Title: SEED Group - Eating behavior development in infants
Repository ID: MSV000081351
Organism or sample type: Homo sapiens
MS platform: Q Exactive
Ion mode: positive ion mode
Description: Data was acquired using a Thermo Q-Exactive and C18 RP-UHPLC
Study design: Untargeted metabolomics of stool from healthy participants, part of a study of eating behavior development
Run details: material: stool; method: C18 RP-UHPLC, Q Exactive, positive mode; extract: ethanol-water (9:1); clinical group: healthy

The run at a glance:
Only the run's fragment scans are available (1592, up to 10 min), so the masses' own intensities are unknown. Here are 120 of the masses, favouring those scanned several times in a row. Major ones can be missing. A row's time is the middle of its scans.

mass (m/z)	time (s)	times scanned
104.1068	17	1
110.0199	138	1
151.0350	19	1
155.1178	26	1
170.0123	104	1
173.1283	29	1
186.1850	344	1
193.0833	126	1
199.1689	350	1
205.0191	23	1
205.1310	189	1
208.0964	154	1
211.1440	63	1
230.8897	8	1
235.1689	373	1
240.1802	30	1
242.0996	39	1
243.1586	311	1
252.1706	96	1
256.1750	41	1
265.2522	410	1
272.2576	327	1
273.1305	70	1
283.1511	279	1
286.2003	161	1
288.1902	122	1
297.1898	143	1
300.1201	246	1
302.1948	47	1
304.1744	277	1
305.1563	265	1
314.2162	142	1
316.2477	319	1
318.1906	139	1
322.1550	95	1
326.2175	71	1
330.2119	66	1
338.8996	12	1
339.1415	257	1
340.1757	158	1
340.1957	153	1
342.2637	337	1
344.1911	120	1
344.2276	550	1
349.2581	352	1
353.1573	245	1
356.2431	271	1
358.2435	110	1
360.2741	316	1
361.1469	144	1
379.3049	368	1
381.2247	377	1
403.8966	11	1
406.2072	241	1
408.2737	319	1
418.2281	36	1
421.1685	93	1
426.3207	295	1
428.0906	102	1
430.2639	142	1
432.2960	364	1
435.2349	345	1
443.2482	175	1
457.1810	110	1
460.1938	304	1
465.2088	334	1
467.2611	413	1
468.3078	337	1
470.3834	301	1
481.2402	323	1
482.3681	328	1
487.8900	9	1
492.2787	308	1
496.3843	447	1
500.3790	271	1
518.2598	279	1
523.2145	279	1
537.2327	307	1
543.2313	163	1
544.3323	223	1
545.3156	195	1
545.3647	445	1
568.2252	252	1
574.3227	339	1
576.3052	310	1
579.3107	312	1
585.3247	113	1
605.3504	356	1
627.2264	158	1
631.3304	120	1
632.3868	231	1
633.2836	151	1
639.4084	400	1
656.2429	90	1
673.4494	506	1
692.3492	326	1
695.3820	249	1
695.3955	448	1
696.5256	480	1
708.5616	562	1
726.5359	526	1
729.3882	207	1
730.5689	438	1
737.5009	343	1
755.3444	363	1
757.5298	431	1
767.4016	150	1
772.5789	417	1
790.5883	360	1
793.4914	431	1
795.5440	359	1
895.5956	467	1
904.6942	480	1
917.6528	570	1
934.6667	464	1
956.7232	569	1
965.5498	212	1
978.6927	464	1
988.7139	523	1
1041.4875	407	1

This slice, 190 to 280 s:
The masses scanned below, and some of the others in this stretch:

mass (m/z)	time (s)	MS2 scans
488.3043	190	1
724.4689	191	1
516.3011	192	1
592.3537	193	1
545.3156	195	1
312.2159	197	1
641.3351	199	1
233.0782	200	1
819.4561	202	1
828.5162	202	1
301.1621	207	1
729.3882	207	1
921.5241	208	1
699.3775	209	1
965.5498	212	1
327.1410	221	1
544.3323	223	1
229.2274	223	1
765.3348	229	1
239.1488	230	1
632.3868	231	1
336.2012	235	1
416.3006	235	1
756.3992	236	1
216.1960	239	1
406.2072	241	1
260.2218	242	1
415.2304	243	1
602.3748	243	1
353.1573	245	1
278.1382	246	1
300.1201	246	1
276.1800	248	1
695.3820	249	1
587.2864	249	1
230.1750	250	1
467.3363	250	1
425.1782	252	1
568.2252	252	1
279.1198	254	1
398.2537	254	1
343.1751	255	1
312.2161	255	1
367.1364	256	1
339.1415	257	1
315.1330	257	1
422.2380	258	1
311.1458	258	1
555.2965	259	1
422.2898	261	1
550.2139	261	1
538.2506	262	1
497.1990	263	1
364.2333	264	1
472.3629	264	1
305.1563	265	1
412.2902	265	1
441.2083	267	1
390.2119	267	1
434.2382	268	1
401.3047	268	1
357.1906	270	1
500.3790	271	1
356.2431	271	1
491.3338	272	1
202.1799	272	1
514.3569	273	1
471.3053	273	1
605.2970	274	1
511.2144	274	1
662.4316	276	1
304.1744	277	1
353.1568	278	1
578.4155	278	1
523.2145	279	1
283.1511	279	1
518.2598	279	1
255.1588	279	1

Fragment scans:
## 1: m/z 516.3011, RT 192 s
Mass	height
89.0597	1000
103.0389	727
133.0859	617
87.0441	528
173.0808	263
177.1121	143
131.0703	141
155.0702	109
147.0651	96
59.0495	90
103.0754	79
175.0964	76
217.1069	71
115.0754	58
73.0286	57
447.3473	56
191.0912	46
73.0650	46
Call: Ion C22H46NO12+, likely [M+NH4]+ of C22H42O12; structure open.
Structure candidates for C22H42O12 [M+NH4]+, most likely first:
- O=C(O)CCCCC(=O)OCCOCCOCCOCCOCCOCCOCCOCCO 0.49
- something else 0.51
Fragment ions:
- 59.0495 = C3H7O+
- 73.0286 = C3H5O2+
- 73.0650 = C4H9O+
- 87.0441 = C4H7O2+
- 89.0597 = C4H9O2+
- 103.0389 = C4H7O3+
- 103.0754 = C5H11O2+
- 115.0754 = C6H11O2+
- 131.0703 = C6H11O3+
- 147.0651 = C6H11O4+
- 155.0702 = C8H11O3+
- 173.0808 = C8H13O4+
- 175.0964 = C8H15O4+
- 177.1121 = C8H17O4+
- 191.0912 = C8H15O5+
- 217.1069 = C10H17O5+

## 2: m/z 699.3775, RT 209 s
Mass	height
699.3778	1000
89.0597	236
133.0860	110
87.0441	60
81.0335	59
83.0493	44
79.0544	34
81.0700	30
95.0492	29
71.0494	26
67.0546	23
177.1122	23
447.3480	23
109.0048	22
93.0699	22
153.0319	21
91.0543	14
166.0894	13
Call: Ion C30H60NaO16+, likely [M+Na]+ of C30H60O16; structure open. Likely class: Organooxygen compounds. This ion alone may not settle the call.
Fragment ions:
- 67.0546 = C5H7+
- 71.0494 = C4H7O+
- 79.0544 = C6H7+
- 81.0335 = C5H5O+
- 81.0700 = C6H9+
- 83.0493 = C5H7O+
- 87.0441 = C4H7O2+
- 89.0597 = C4H9O2+
- 91.0543 = C7H7+
- 93.0699 = C7H9+
- 95.0492 = C6H7O+
- 177.1122 = C8H17O4+
- 447.3480 = C28H47O4+
- 699.3778 = precursor

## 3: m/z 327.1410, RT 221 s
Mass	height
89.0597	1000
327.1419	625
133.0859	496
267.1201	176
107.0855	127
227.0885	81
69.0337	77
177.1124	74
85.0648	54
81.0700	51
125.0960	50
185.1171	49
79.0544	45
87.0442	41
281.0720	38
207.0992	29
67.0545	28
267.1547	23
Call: Ion C14H24NaO7+, likely [M+Na]+ of C14H24O7; structure open.
Fragment ions:
- 69.0337 = C4H5O+
- 79.0544 = C6H7+
- 81.0700 = C6H9+
- 85.0648 = C5H9O+
- 87.0442 = C4H7O2+
- 89.0597 = C4H9O2+
- 107.0855 = C8H11+
- 125.0960 = C8H13O+
- 177.1124 = C8H17O4+ (C6H7NaO3 lost)
- 185.1171 = C10H17O3+ (C4H7NaO4 lost)
- 227.0885 = C9H16NaO5+ (C5H8O2 lost)
- 267.1201 = C12H20NaO5+ (C2H4O2 lost)
- 327.1419 = precursor

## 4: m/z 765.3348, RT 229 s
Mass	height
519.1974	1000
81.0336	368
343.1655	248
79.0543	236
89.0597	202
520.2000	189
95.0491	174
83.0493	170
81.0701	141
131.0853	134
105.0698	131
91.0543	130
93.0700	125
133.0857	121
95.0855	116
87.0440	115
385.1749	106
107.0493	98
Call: By mass alone: 131.0853 C10H11+, 107.0493 C7H7O+, 105.0698 C8H9+, 95.0855 C7H11+, 95.0491 C6H7O+, 93.0700 C7H9+, 91.0543 C7H7+, 89.0597 C4H9O2+, 87.0440 C4H7O2+, 83.0493 C5H7O+, 81.0701 C6H9+, 81.0336 C5H5O+, 79.0543 C6H7+.

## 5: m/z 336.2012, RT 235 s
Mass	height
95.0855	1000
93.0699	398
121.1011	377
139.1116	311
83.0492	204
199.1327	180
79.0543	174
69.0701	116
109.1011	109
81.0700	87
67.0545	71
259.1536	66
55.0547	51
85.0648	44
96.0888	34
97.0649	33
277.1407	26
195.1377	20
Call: Ion C15H30NO7+, likely [M+NH4]+ of C15H26O7; structure open.
Fragment ions:
- 55.0547 = C4H7+
- 67.0545 = C5H7+
- 69.0701 = C5H9+
- 79.0543 = C6H7+
- 81.0700 = C6H9+
- 83.0492 = C5H7O+
- 85.0648 = C5H9O+
- 93.0699 = C7H9+
- 95.0855 = C7H11+
- 109.1011 = C8H13+
- 121.1011 = C9H13+
- 139.1116 = C9H15O+ (C6H15NO6 lost)
- 199.1327 = C11H19O3+ (C4H11NO4 lost)
- 259.1536 = C13H23O5+ (C2H7NO2 lost)

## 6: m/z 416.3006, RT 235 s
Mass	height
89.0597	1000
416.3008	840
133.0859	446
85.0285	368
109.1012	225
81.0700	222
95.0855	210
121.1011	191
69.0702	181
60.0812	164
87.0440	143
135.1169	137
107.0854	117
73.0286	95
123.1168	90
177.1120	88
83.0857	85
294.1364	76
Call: Ion formula probably C22H42NO6+.
Fragment ions:
- 60.0812 = C3H10N+
- 69.0702 = C5H9+
- 73.0286 = C3H5O2+
- 81.0700 = C6H9+
- 83.0857 = C6H11+
- 85.0285 = C4H5O2+
- 87.0440 = C4H7O2+
- 95.0855 = C7H11+
- 107.0854 = C8H11+
- 109.1012 = C8H13+
- 121.1011 = C9H13+
- 123.1168 = C9H15+
- 135.1169 = C10H15+
- 416.3008 = precursor

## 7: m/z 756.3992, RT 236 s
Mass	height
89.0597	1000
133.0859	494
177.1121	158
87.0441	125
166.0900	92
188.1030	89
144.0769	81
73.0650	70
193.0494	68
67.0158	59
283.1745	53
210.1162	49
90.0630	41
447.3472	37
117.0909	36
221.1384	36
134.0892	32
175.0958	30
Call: By mass alone: 144.0769 C5H10N3O2+, 89.0597 C4H9O2+, 87.0441 C4H7O2+, 73.0650 C4H9O+.

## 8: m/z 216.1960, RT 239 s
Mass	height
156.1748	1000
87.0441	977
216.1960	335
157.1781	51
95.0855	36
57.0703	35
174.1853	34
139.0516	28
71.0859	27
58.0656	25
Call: Ion C12H26NO2+, likely [M+H]+ of C12H25NO2; structure open.
Structure candidates for C12H25NO2 [M+H]+, most likely first:
- 2-(dibutylamino)ethyl acetate, CCCCN(CCCC)CCOC(C)=O (in silico) 0.19
- something else 0.81
Fragment ions:
- 87.0441 = C4H7O2+ (C8H19N lost)
- 156.1748 = C10H22N+ (C2H4O2 lost)
- 216.1960 = precursor

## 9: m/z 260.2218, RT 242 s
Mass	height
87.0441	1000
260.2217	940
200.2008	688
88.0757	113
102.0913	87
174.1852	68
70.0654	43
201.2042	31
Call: Ion C14H30NO3+, likely [M+H]+ of C14H29NO3; structure open.
Structure candidates for C14H29NO3 [M+H]+, most likely first:
- CCCCCCCCN(CCO)CCOC(C)=O (in silico) 0.15
- something else 0.85
Fragment ions:
- 70.0654 = C4H8N+ (C10H22O3 lost)
- 87.0441 = C4H7O2+ (C10H23NO lost)
- 88.0757 = C4H10NO+ (C10H20O2 lost)
- 102.0913 = C5H12NO+ (C9H18O2 lost)
- 174.1852 = C10H24NO+ (C4H6O2 lost)
- 200.2008 = C12H26NO+ (C2H4O2 lost)
- 260.2217 = precursor

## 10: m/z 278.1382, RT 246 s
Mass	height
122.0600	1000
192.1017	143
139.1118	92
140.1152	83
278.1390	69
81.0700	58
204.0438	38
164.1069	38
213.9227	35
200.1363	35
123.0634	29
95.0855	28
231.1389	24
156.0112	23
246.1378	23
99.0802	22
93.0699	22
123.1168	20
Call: Ion formula C15H20NO4+; adduct and structure open.
Fragment ions:
- 81.0700 = C6H9+ (C9H11NO4 lost)
- 122.0600 = C7H8NO+ (C8H12O3 lost)
- 139.1118 = C9H15O+ (C6H5NO3 lost)
- 192.1017 = C11H14NO2+ (C4H6O2 lost)
- 278.1390 = precursor

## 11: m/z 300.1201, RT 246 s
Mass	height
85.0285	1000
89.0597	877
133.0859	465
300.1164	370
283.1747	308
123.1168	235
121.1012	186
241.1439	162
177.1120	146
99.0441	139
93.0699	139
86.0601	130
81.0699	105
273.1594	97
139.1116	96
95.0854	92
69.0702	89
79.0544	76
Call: Ion formula C15H19NNaO4+; adduct and structure open. This ion alone may not settle the call.
Fragment ions:
- 69.0702 = C5H9+
- 79.0544 = C6H7+
- 81.0699 = C6H9+
- 85.0285 = C4H5O2+
- 86.0601 = C4H8NO+
- 93.0699 = C7H9+
- 95.0854 = C7H11+
- 99.0441 = C5H7O2+
- 121.1012 = C9H13+ (C6H6NNaO4 lost)
- 123.1168 = C9H15+ (C6H4NNaO4 lost)
- 139.1116 = C9H15O+ (C6H4NNaO3 lost)

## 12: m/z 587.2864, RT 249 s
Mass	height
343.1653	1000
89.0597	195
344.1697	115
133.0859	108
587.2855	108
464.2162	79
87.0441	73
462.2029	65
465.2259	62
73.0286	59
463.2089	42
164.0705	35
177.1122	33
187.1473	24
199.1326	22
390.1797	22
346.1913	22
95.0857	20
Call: Ion C33H39N4O6+, likely [M+H]+ of C33H38N4O6; structure open. Likely class: Tetrapyrroles and derivatives.
Structure candidates for C33H38N4O6 [M+H]+, most likely first:
- C=CC1=C(C)C(Cc2[nH]c(C=C3N=C(CC4NC(=O)C(C)=C4C=C)C(C)=C3CCC(=O)O)c(CCC(=O)O)c2C)NC1=O (in silico) 0.13
- something else 0.87
Fragment ions:
- 73.0286 = C3H5O2+
- 87.0441 = C4H7O2+
- 343.1653 = C19H23N2O4+
- 462.2029 = C26H28N3O5+ (C7H11NO lost)
- 464.2162 = C26H30N3O5+ (C7H9NO lost)
- 465.2259 = C28H33O6+ (C5H6N4 lost)
- 587.2855 = precursor

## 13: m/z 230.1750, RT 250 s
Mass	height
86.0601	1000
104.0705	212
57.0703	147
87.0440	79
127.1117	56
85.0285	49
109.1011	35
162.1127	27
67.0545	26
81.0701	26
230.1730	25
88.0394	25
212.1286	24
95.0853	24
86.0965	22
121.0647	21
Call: Ion C12H24NO3+, likely [M+H]+ of C12H23NO3; structure open. Likely class: Carboxylic acids and derivatives.
Fragment ions:
- 57.0703 = C4H9+ (C8H15NO3 lost)
- 85.0285 = C4H5O2+ (C8H19NO lost)
- 86.0601 = C4H8NO+ (C8H16O2 lost)
- 87.0440 = C4H7O2+ (C8H17NO lost)
- 104.0705 = C4H10NO2+ (C8H14O lost)
- 127.1117 = C8H15O+ (C4H9NO2 lost)
- 230.1730 = precursor

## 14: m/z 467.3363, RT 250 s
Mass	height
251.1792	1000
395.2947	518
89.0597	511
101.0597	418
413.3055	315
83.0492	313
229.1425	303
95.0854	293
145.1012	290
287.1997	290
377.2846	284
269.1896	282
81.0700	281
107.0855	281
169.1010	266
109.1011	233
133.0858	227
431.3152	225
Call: Ion C27H47O6+, likely [M+H]+ of C27H46O6; structure open.
Fragment ions:
- 81.0700 = C6H9+
- 83.0492 = C5H7O+
- 95.0854 = C7H11+
- 101.0597 = C5H9O2+
- 107.0855 = C8H11+
- 109.1011 = C8H13+
- 145.1012 = C11H13+
- 169.1010 = C13H13+
- 229.1425 = C12H21O4+
- 251.1792 = C19H23+
- 377.2846 = C27H37O+
- 395.2947 = C27H39O2+
- 413.3055 = C27H41O3+ (3 H2O lost)
- 431.3152 = C27H43O4+ (2 H2O lost)

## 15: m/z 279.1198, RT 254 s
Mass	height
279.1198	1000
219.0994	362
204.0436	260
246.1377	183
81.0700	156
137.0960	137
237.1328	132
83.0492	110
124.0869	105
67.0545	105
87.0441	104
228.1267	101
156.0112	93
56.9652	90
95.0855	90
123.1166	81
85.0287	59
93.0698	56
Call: Ion C13H20NaO5+, likely [M+Na]+ of C13H20O5; structure open.
Fragment ions:
- 67.0545 = C5H7+
- 81.0700 = C6H9+ (C7H11NaO5 lost)
- 83.0492 = C5H7O+ (C8H13NaO4 lost)
- 85.0287 = C4H5O2+ (C9H15NaO3 lost)
- 87.0441 = C4H7O2+ (C9H13NaO3 lost)
- 93.0698 = C7H9+ (C6H11NaO5 lost)
- 95.0855 = C7H11+ (C6H9NaO5 lost)
- 123.1166 = C9H15+ (C4H5NaO5 lost)
- 137.0960 = C9H13O+ (C4H7NaO4 lost)
- 219.0994 = C11H16NaO3+ (C2H4O2 lost)
- 279.1198 = precursor

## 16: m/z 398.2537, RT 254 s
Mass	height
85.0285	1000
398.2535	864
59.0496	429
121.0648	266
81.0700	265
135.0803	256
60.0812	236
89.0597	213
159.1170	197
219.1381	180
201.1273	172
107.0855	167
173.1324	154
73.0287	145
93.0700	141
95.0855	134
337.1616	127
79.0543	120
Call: Level 3: CAR 14:3;O2 | C21H35NO6 | [M+H]+.
Fragment ions:
- 59.0496 = C3H7O+
- 60.0812 = C3H10N+
- 73.0287 = C3H5O2+
- 79.0543 = C6H7+
- 81.0700 = C6H9+
- 85.0285 = C4H5O2+
- 93.0700 = C7H9+
- 95.0855 = C7H11+
- 107.0855 = C8H11+
- 121.0648 = C8H9O+
- 135.0803 = C9H11O+
- 159.1170 = C12H15+
- 173.1324 = C13H17+
- 201.1273 = C14H17O+
- 219.1381 = C14H19O2+ (C7H17NO4 lost)
- 398.2535 = precursor

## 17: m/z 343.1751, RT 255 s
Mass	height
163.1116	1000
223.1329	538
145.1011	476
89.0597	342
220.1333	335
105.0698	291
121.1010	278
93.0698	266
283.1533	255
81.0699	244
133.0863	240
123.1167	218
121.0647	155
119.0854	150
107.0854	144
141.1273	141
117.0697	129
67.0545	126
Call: Ion C17H27O7+, likely [M+H]+ of C17H26O7; structure open.
Fragment ions:
- 67.0545 = C5H7+
- 81.0699 = C6H9+
- 89.0597 = C4H9O2+
- 93.0698 = C7H9+
- 105.0698 = C8H9+
- 107.0854 = C8H11+
- 117.0697 = C9H9+
- 119.0854 = C9H11+
- 121.0647 = C8H9O+
- 121.1010 = C9H13+
- 123.1167 = C9H15+
- 141.1273 = C9H17O+
- 145.1011 = C11H13+ (C6H14O7 lost)
- 163.1116 = C11H15O+ (C6H12O6 lost)
- 223.1329 = C13H19O3+ (C4H8O4 lost)
- 283.1533 = C15H23O5+ (C2H4O2 lost)

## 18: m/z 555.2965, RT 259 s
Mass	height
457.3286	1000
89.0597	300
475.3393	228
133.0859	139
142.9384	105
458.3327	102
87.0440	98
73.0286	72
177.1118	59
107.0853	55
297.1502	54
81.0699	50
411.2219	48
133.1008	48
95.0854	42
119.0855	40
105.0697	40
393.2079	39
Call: Ion C27H48NaO8S+, likely [M+Na]+ of C27H48O8S; structure open. Likely class: Steroids and steroid derivatives.
Fragment ions:
- 73.0286 = C3H5O2+
- 81.0699 = C6H9+
- 87.0440 = C4H7O2+
- 95.0854 = C7H11+
- 107.0853 = C8H11+
- 119.0855 = C9H11+
- 297.1502 = C14H26NaO3S+
- 457.3286 = C27H46NaO4+ (H2O4S lost)
- 475.3393 = C27H48NaO5+ (SO3 lost)

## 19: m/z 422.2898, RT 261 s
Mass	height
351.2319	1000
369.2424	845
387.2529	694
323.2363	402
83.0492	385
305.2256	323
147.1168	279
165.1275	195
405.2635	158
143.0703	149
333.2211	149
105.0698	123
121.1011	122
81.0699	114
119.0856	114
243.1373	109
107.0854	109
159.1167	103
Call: Tentatively 3a-7,12-diketo-cholanic-acid, CC(CCC(=O)O)C1CCC2C3C(=O)CC4CC(O)CCC4(C)C3CC(=O)C12C or a related isomer (C24H36O5, [M+NH4]+). Likely class: Steroids and steroid derivatives.
Structure candidates for C24H36O5 [M+NH4]+, most likely first:
- 3a-7,12-diketo-cholanic-acid, CC(CCC(=O)O)C1CCC2C3C(=O)CC4CC(O)CCC4(C)C3CC(=O)C12C 0.33
- 3alpha-Hydroxy-1,7-dioxo-5beta-cholan-24-oic Acid, CC(CCC(=O)O)C1CCC2C3C(=O)CC4CC(O)CC(=O)C4(C)C3CCC12C 0.05
- CC(CCC(=O)O)C1CCC2C3CC(=O)C4CC(=O)CCC4(C)C3CC(O)C12C 0.03
- something else 0.59
Fragment ions:
- 81.0699 = C6H9+
- 83.0492 = C5H7O+
- 105.0698 = C8H9+
- 107.0854 = C8H11+
- 119.0856 = C9H11+
- 121.1011 = C9H13+
- 143.0703 = C7H11O3+
- 147.1168 = C11H15+
- 159.1167 = C12H15+
- 165.1275 = C11H17O+
- 305.2256 = C23H29+
- 323.2363 = C23H31O+
- 333.2211 = C24H29O+
- 351.2319 = C24H31O2+
- 369.2424 = C24H33O3+ (2 H2O + NH3 lost)
- 387.2529 = C24H35O4+ (H2O + NH3 lost)
- 405.2635 = C24H37O5+ (NH3 lost)

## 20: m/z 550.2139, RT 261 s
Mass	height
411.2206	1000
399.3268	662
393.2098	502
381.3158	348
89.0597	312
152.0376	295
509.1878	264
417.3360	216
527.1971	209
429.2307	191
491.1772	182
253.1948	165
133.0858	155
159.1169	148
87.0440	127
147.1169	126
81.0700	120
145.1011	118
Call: By mass alone: 159.1169 C12H15+, 147.1169 C11H15+, 145.1011 C11H13+, 89.0597 C4H9O2+, 87.0440 C4H7O2+, 81.0700 C6H9+.

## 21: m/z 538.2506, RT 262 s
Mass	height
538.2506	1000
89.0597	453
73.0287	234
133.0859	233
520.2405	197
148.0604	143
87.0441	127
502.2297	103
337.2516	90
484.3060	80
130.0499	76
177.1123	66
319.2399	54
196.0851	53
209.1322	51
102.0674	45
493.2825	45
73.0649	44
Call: Losses from the precursor: H2O to 520.2405, 2 H2O to 502.2297. By mass alone: 148.0604 C5H10NO4+, 130.0499 C5H8NO3+, 89.0597 C4H9O2+, 87.0441 C4H7O2+, 73.0649 C4H9O+, 73.0287 C3H5O2+. Candidate ion formulas, none certain: C27H37N3NaO7+, score 0.15.

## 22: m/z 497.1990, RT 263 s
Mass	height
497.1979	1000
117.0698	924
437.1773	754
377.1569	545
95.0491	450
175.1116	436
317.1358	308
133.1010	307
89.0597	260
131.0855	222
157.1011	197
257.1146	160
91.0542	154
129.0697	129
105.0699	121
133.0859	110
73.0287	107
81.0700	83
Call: Ion C22H34NaO11+, likely [M+Na]+ of C22H34O11; structure open.
Fragment ions:
- 73.0287 = C3H5O2+
- 81.0700 = C6H9+
- 89.0597 = C4H9O2+
- 91.0542 = C7H7+
- 95.0491 = C6H7O+
- 105.0699 = C8H9+
- 117.0698 = C9H9+
- 129.0697 = C10H9+
- 131.0855 = C10H11+
- 157.1011 = C12H13+
- 175.1116 = C12H15O+
- 257.1146 = C14H18NaO3+
- 317.1358 = C16H22NaO5+ (C6H12O6 lost)
- 377.1569 = C18H26NaO7+ (C4H8O4 lost)
- 437.1773 = C20H30NaO9+ (C2H4O2 lost)
- 497.1979 = precursor

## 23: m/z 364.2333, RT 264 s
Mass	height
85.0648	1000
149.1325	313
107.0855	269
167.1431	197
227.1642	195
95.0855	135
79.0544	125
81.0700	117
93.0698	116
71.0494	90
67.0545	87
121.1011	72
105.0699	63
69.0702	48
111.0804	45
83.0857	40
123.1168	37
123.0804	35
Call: Ion formula probably C17H34NO7+.
Fragment ions:
- 67.0545 = C5H7+
- 69.0702 = C5H9+
- 71.0494 = C4H7O+
- 79.0544 = C6H7+
- 81.0700 = C6H9+
- 83.0857 = C6H11+
- 85.0648 = C5H9O+
- 93.0698 = C7H9+
- 95.0855 = C7H11+
- 105.0699 = C8H9+
- 107.0855 = C8H11+
- 111.0804 = C7H11O+
- 121.1011 = C9H13+
- 149.1325 = C11H17+
- 167.1431 = C11H19O+ (C6H15NO6 lost)
- 227.1642 = C13H23O3+ (C4H11NO4 lost)

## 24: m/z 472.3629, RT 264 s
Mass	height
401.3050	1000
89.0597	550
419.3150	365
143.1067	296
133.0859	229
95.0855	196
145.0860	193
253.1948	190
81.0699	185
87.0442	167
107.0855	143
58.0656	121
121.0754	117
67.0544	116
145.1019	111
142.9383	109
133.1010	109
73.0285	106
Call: Tentatively 27-Norcholestanehexol, CC(CCC(O)C(O)CO)C1CCC2C3C(O)CC4CC(O)CCC4(C)C3CC(O)C12C or a related isomer (C26H46O6, [M+NH4]+).
Structure candidates for C26H46O6 [M+NH4]+, most likely first:
- 27-Norcholestanehexol, CC(CCC(O)C(O)CO)C1CCC2C3C(O)CC4CC(O)CCC4(C)C3CC(O)C12C 0.44
- something else 0.56
Fragment ions:
- 67.0544 = C5H7+
- 73.0285 = C3H5O2+
- 81.0699 = C6H9+
- 87.0442 = C4H7O2+
- 95.0855 = C7H11+
- 107.0855 = C8H11+
- 143.1067 = C8H15O2+
- 145.0860 = C7H13O3+
- 145.1019 = C11H13+
- 253.1948 = C19H25+
- 401.3050 = C26H41O3+
- 419.3150 = C26H43O4+ (2 H2O + NH3 lost)

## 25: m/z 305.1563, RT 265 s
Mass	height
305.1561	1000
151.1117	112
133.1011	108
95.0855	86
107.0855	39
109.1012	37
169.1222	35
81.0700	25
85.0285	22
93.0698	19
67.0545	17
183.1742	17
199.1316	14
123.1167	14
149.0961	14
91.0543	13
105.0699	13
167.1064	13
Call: Ion formula probably C18H25O2S+.
Fragment ions:
- 67.0545 = C5H7+
- 81.0700 = C6H9+
- 85.0285 = C4H5O2+
- 91.0543 = C7H7+
- 93.0698 = C7H9+
- 95.0855 = C7H11+
- 105.0699 = C8H9+
- 107.0855 = C8H11+ (C10H14O2S lost)
- 109.1012 = C8H13+ (C10H12O2S lost)
- 123.1167 = C9H15+ (C9H10O2S lost)
- 149.0961 = C10H13O+ (C8H12OS lost)
- 151.1117 = C10H15O+ (C8H10OS lost)
- 167.1064 = C10H15O2+ (C8H10S lost)
- 169.1222 = C10H17O2+ (C8H8S lost)
- 305.1561 = precursor

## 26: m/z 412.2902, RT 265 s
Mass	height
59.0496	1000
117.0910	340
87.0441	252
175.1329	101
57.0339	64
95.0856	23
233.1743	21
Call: Ion formula probably C19H42NO8+.
Structure candidates for C19H38O8 [M+NH4]+, most likely first:
- CC(COC(C)COC(C)COC(C)COC(C)COC(C)CO)OC=O (in silico) 0.10
- CC(O)COC(C)COC(C)COC(C)COC(C)COC(C)COC=O (in silico) 0.06
- something else 0.84
Fragment ions:
- 57.0339 = C3H5O+
- 59.0496 = C3H7O+
- 87.0441 = C4H7O2+
- 117.0910 = C6H13O2+
- 175.1329 = C9H19O3+

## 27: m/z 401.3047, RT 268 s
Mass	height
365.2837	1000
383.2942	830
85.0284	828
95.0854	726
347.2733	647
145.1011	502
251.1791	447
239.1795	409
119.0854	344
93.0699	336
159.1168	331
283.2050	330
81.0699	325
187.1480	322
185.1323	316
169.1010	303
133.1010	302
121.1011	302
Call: Ion formula C26H41O3+; adduct and structure open.
Fragment ions:
- 81.0699 = C6H9+
- 85.0284 = C4H5O2+
- 93.0699 = C7H9+
- 95.0854 = C7H11+
- 119.0854 = C9H11+
- 121.1011 = C9H13+
- 145.1011 = C11H13+
- 159.1168 = C12H15+
- 169.1010 = C13H13+
- 185.1323 = C14H17+
- 187.1480 = C14H19+
- 239.1795 = C18H23+ (C8H18O3 lost)
- 283.2050 = C20H27O+ (C6H14O2 lost)
- 347.2733 = C26H35+ (3 H2O lost)
- 365.2837 = C26H37O+ (2 H2O lost)
- 383.2942 = C26H39O2+ (H2O lost)

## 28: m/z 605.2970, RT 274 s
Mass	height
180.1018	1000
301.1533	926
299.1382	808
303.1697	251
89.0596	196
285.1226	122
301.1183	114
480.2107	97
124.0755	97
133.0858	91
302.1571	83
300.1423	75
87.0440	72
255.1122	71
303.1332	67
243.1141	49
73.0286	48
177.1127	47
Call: Ion C33H41N4O7+, likely [M+H]+ of C33H40N4O7; structure open. Likely class: Tetrapyrroles and derivatives.
Fragment ions:
- 73.0286 = C3H5O2+
- 87.0440 = C4H7O2+
- 124.0755 = C7H10NO+
- 180.1018 = C10H14NO2+
- 255.1122 = C15H15N2O2+
- 285.1226 = C16H17N2O3+
- 299.1382 = C17H19N2O3+
- 301.1183 = C16H17N2O4+
- 301.1533 = C17H21N2O3+
- 303.1332 = C16H19N2O4+
- 303.1697 = C17H23N2O3+
- 480.2107 = C26H30N3O6+ (C7H11NO lost)

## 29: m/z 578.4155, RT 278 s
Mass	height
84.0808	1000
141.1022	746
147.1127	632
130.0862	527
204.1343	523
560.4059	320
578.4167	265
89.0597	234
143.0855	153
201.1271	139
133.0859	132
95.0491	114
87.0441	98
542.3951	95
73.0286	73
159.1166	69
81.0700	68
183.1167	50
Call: Ion C32H56N3O6+, likely [M+H]+ of C32H55N3O6; structure open. Likely class: Steroids and steroid derivatives.
Structure candidates for C32H55N3O6 [M+H]+, most likely first:
- CC(CCC(=O)NCC(=O)O)C1CCC2C3C(O)CC4CC(NC(CCCCN)C(=O)O)CCC4(C)C3CCC12C 0.10
- CC(CCC(=O)NCC(=O)O)C1CCC2C3C(O)CC4CC(NCCCCC(N)C(=O)O)CCC4(C)C3CCC12C 0.06
- CC(CCC(=O)NCC(=O)NC(CCCCN)C(=O)O)C1CCC2C3CC(O)C4CC(O)CCC4(C)C3CCC12C (in silico) 0.03
- something else 0.81
Fragment ions:
- 73.0286 = C3H5O2+
- 81.0700 = C6H9+
- 84.0808 = C5H10N+
- 87.0441 = C4H7O2+
- 95.0491 = C6H7O+
- 130.0862 = C6H12NO2+
- 141.1022 = C7H13N2O+
- 143.0855 = C11H11+
- 147.1127 = C6H15N2O2+
- 159.1166 = C12H15+
- 183.1167 = C14H15+
- 201.1271 = C14H17O+
- 204.1343 = C8H18N3O3+
- 542.3951 = C32H52N3O4+ (2 H2O lost)
- 560.4059 = C32H54N3O5+ (H2O lost)
- 578.4167 = precursor

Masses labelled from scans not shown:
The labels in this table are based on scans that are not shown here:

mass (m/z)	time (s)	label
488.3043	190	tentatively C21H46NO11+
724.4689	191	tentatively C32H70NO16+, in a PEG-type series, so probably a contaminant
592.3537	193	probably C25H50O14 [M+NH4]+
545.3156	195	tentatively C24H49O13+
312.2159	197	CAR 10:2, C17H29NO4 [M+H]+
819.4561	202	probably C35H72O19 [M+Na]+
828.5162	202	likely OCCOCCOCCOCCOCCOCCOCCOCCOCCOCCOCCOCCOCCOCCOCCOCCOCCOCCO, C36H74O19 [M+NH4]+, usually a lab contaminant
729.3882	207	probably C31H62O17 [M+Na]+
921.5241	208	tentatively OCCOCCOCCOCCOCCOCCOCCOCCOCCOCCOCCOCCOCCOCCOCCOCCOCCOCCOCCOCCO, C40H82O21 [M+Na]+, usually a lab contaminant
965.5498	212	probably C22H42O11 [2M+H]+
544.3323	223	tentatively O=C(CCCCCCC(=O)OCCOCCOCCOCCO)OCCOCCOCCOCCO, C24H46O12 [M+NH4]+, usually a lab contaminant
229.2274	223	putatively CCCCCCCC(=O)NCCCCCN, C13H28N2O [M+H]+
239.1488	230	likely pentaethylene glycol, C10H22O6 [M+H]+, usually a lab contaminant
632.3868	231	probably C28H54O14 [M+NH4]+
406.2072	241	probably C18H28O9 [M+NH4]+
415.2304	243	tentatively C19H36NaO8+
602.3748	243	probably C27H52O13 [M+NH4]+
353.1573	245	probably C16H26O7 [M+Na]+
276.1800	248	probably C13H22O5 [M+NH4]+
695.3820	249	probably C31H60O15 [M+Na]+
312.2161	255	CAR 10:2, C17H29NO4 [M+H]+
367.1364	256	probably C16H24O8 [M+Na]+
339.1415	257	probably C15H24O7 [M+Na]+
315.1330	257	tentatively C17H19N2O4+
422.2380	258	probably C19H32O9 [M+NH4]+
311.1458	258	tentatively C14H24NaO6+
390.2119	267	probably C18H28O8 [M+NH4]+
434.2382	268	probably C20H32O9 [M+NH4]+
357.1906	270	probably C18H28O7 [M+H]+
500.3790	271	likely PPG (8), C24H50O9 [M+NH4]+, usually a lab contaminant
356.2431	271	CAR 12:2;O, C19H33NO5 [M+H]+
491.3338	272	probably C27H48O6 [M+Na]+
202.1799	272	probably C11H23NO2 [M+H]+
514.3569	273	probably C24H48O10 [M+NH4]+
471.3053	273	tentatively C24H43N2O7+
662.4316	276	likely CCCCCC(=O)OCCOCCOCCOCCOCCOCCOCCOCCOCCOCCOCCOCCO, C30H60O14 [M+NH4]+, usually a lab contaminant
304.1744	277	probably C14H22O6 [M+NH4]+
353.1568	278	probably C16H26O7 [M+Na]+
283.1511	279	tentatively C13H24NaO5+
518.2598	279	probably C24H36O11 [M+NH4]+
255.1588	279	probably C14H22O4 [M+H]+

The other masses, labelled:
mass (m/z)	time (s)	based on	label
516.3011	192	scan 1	probably C22H42O12 [M+NH4]+
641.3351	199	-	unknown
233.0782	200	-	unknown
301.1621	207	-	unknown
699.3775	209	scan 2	probably C30H60O16 [M+Na]+
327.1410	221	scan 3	probably C14H24O7 [M+Na]+
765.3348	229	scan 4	unknown
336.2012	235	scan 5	probably C15H26O7 [M+NH4]+
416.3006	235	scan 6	tentatively C22H42NO6+
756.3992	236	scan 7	unknown
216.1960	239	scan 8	probably C12H25NO2 [M+H]+
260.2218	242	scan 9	probably C14H29NO3 [M+H]+
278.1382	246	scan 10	C15H20NO4+
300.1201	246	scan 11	probably C15H19NNaO4+
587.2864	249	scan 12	probably C33H38N4O6 [M+H]+
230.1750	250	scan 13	probably C12H23NO3 [M+H]+
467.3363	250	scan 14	probably C27H46O6 [M+H]+
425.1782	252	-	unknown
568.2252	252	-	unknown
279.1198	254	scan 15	probably C13H20O5 [M+Na]+
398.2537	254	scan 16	CAR 14:3;O2, C21H35NO6 [M+H]+
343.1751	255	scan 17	probably C17H26O7 [M+H]+
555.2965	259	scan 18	probably C27H48O8S [M+Na]+
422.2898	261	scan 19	tentatively 3a-7,12-diketo-cholanic-acid or an isomer, C24H36O5 [M+NH4]+
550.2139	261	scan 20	unknown
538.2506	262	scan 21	unknown
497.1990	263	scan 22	probably C22H34O11 [M+Na]+
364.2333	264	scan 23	tentatively C17H34NO7+
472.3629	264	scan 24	tentatively 27-Norcholestanehexol or an isomer, C26H46O6 [M+NH4]+
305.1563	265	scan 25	tentatively C18H25O2S+
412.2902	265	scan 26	tentatively C19H42NO8+
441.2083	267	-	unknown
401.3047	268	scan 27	C26H41O3+
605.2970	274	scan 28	probably C33H40N4O7 [M+H]+
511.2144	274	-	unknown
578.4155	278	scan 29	probably C32H55N3O6 [M+H]+
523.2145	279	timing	probably [M+Na]+ of the molecule that gives 518.2598 (C24H36O11)

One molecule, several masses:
- At 279 s, 2 masses probably come from one molecule, C24H36O11: 518.2598 [M+NH4]+ and 523.2145 [M+Na]+.